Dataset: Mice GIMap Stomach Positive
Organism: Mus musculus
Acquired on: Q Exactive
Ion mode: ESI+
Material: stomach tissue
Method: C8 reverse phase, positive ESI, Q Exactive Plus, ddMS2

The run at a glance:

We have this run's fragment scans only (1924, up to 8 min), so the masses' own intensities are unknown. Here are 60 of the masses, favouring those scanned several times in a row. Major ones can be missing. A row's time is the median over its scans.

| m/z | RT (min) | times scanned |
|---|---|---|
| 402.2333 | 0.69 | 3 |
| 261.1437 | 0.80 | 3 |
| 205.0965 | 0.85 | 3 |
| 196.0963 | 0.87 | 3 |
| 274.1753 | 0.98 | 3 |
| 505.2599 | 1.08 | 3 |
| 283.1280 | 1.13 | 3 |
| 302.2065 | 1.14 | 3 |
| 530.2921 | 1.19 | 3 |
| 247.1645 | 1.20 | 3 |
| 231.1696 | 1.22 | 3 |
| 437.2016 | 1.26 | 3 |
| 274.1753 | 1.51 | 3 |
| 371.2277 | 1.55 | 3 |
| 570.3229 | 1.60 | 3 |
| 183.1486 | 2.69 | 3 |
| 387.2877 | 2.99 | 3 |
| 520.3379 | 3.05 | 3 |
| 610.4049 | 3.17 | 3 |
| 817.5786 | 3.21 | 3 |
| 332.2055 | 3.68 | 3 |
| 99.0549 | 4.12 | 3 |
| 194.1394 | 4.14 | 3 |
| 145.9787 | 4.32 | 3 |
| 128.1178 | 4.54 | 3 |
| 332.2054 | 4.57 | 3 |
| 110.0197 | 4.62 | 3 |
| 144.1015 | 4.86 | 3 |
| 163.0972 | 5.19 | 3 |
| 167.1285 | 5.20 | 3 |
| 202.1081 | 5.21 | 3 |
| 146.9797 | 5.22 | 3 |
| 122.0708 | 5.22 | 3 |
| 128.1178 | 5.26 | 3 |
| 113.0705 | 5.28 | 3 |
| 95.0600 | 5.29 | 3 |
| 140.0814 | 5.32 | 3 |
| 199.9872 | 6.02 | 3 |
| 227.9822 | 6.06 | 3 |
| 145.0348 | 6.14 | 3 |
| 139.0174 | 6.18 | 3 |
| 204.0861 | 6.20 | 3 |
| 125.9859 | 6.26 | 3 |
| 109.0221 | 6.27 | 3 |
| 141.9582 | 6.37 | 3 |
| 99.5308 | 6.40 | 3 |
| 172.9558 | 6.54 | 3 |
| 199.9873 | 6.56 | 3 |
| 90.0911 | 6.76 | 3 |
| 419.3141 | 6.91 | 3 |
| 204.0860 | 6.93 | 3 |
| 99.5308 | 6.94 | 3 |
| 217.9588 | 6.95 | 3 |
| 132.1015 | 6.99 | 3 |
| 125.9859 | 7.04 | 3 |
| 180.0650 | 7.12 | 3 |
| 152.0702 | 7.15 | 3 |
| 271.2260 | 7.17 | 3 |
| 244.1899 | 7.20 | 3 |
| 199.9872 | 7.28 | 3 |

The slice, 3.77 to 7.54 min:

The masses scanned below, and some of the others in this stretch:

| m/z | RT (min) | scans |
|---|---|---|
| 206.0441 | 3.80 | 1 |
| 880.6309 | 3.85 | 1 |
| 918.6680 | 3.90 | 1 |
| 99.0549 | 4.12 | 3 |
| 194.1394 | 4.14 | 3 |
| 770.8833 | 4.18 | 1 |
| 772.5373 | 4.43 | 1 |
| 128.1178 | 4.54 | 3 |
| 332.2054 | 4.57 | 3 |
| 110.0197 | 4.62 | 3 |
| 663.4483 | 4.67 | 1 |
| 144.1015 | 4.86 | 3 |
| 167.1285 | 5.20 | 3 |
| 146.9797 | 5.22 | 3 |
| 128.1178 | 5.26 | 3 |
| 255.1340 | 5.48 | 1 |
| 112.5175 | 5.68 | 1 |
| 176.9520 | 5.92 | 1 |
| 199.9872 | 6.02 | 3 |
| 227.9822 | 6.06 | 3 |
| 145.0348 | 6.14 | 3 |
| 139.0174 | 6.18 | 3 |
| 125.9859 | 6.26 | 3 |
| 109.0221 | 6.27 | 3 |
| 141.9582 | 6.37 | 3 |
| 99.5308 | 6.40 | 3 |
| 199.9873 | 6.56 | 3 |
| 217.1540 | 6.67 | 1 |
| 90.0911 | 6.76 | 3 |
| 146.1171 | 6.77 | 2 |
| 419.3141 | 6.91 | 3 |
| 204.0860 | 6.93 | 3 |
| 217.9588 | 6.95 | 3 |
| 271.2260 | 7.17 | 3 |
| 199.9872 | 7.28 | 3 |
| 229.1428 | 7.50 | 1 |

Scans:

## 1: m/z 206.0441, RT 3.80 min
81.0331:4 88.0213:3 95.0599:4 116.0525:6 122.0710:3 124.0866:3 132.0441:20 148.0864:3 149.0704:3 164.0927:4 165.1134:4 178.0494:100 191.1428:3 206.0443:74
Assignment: Tentative composition C10H8NO4+. The call may need more than this one scan.
Structure candidates for C10H7NO4 [M+H]+, most likely first:
0.37 xanthurenic acid, O=C(O)c1cc(O)c2cccc(O)c2n1
0.05 5-hydroxy-1-oxo-2H-isoquinoline-3-carboxylic acid, O=C(O)c1cc2c(O)cccc2c(=O)[nH]1
0.04 (8-hydroxy-4-oxo-1H-quinolin-2-yl) formate, O=COc1cc(=O)c2cccc(O)c2[nH]1
0.03 6-hydroxykynurenic acid, O=C(O)c1cc(=O)c2cc(O)ccc2[nH]1
0.51 something else
Peak assignments:
132.0441: C8H6NO+ (C2H2O3 lost)
178.0494: C9H8NO3+ (CO lost)
206.0443: C10H8NO4+ (precursor)

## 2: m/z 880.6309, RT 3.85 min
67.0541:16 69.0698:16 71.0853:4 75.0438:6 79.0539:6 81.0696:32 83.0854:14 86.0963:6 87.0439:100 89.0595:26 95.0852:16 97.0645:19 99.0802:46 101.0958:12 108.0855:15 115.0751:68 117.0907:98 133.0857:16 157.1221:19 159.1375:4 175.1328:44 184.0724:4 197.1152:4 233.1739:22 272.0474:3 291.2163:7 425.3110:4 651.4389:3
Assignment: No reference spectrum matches. No confident formula. Low-mass fragments fit 157.1221 C9H17O2+, 133.0857 C6H13O3+, 117.0907 C6H13O2+, 115.0751 C6H11O2+, 101.0958 C6H13O+, 99.0802 C6H11O+, 97.0645 C6H9O+, 95.0852 C7H11+, 89.0595 C4H9O2+, 87.0439 C4H7O2+, 86.0963 C5H12N+, 83.0854 C6H11+, 81.0696 C6H9+, 79.0539 C6H7+, 75.0438 C3H7O2+, 69.0698 C5H9+, 67.0541 C5H7+.

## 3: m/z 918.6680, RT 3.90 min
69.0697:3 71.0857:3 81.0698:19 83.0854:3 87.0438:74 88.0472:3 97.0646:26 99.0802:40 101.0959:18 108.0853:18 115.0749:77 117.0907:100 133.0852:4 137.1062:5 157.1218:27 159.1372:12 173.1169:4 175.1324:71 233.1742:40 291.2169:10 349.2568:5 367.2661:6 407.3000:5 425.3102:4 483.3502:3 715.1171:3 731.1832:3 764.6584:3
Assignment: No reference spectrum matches. No confident formula. Low-mass fragments fit 159.1372 C9H19O2+, 157.1218 C9H17O2+, 117.0907 C6H13O2+, 115.0749 C6H11O2+, 101.0959 C6H13O+, 99.0802 C6H11O+, 97.0646 C6H9O+, 87.0438 C4H7O2+, 81.0698 C6H9+.

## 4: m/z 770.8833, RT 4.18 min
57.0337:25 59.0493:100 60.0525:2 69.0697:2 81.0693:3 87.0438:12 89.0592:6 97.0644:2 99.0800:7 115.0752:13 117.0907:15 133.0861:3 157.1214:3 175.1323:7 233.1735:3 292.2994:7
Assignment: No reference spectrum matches. No confident formula. Low-mass fragments fit 117.0907 C6H13O2+, 115.0752 C6H11O2+, 99.0800 C6H11O+, 89.0592 C4H9O2+, 87.0438 C4H7O2+, 59.0493 C3H7O+, 57.0337 C3H5O+.

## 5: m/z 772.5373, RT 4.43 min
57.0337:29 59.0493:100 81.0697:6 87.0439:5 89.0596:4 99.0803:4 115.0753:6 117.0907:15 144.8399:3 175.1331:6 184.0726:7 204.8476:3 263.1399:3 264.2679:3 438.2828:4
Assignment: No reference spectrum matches. No confident formula. Low-mass fragments fit 117.0907 C6H13O2+, 115.0753 C6H11O2+, 81.0697 C6H9+, 59.0493 C3H7O+, 57.0337 C3H5O+.

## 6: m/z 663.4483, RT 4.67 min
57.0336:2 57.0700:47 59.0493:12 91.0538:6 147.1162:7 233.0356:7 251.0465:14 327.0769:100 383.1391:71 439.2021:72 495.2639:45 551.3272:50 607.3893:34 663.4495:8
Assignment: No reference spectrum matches. No confident formula. Low-mass fragments fit 147.1162 C11H15+, 91.0538 C7H7+, 59.0493 C3H7O+, 57.0700 C4H9+.

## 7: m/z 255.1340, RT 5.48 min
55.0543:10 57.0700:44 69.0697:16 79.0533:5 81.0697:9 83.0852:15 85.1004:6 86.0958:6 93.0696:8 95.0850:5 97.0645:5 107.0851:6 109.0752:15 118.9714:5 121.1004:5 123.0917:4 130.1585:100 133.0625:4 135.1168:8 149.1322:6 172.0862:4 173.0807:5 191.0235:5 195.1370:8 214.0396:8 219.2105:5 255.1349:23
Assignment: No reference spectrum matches. No confident formula. Low-mass fragments fit 149.1322 C11H17+, 135.1168 C10H15+, 121.1004 C9H13+, 109.0752 C6H9N2+, 107.0851 C8H11+, 95.0850 C7H11+, 93.0696 C7H9+, 86.0958 C5H12N+, 85.1004 C6H13+, 83.0852 C6H11+, 81.0697 C6H9+, 69.0697 C5H9+, 57.0700 C4H9+, 55.0543 C4H7+.

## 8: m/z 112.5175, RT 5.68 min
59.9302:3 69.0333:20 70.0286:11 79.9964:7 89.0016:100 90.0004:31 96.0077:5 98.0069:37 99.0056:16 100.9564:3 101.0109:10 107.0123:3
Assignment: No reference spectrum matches. No confident formula.

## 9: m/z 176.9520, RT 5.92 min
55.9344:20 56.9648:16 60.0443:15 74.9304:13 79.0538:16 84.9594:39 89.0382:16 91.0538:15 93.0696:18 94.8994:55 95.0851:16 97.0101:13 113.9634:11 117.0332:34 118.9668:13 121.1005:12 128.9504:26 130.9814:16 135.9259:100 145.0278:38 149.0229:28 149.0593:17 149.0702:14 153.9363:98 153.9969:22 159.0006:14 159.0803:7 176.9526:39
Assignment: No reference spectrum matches. No confident formula.

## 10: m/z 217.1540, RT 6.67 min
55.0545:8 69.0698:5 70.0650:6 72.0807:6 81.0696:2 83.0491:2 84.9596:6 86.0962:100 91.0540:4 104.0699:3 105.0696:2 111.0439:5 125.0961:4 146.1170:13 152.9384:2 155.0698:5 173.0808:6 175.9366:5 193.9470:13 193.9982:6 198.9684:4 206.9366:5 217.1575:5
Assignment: Tentative composition C10H21N2O3+. The call may need more than this one scan.
Peak assignments:
55.0545: C4H7+
69.0698: C5H9+
70.0650: C4H8N+
72.0807: C4H10N+
86.0962: C5H12N+
111.0439: C6H7O2+
146.1170: C7H16NO2+ (C3H5NO lost)

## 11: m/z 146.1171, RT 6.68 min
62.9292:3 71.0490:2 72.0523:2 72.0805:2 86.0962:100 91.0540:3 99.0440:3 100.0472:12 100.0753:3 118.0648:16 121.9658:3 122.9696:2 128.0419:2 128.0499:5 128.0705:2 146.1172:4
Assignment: Ion formula C7H16NO2+; adduct and structure open. A better scan would help confirm this.
Peak assignments:
86.0962: C5H12N+ (C2H4O2 lost)
146.1172: C7H16NO2+ (precursor)

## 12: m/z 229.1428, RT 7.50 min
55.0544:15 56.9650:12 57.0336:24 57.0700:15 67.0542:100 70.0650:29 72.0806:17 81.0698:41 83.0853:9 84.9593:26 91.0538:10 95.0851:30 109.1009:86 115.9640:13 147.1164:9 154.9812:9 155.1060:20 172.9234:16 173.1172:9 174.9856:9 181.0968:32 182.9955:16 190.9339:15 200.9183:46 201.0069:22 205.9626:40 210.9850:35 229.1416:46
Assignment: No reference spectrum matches. No confident formula. Low-mass fragments fit 173.1172 C9H17O3+, 155.1060 C9H15O2+, 109.1009 C8H13+, 95.0851 C7H11+, 83.0853 C6H11+, 81.0698 C6H9+, 72.0806 C4H10N+, 70.0650 C4H8N+, 67.0542 C5H7+, 57.0700 C4H9+, 57.0336 C3H5O+, 55.0544 C4H7+.

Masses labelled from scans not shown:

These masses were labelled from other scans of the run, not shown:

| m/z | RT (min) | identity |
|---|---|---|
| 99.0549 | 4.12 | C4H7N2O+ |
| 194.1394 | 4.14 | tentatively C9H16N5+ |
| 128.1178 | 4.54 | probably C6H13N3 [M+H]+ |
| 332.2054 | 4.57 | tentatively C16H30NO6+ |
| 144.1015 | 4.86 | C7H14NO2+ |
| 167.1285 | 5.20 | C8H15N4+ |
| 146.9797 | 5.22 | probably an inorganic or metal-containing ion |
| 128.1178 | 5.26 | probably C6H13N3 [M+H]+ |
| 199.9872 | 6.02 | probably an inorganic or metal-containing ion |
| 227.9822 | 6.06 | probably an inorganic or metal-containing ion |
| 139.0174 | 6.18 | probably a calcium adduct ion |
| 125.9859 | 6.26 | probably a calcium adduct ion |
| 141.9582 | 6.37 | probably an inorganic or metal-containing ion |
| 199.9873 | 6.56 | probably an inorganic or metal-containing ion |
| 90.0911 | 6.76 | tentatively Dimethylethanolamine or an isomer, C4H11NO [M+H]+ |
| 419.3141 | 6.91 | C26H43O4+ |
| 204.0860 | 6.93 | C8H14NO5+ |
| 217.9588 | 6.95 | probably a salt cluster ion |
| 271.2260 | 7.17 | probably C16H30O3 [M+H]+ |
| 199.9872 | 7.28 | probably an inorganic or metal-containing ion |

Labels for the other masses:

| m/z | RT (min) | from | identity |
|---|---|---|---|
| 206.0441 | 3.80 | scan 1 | tentatively C10H8NO4+ |
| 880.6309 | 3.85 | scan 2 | unlabelled |
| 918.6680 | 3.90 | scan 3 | unlabelled |
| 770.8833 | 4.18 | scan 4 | unlabelled |
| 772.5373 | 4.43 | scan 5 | unlabelled |
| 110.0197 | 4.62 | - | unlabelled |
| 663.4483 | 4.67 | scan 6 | unlabelled |
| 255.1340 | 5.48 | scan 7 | unlabelled |
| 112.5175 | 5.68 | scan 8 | unlabelled |
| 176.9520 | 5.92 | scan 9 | unlabelled |
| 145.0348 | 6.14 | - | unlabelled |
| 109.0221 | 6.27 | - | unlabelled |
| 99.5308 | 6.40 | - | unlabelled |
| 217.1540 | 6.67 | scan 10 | tentatively C10H21N2O3+ |
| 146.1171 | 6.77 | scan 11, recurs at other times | probably C7H16NO2+ (perhaps background, or a peak's tail) |
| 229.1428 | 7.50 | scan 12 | unlabelled |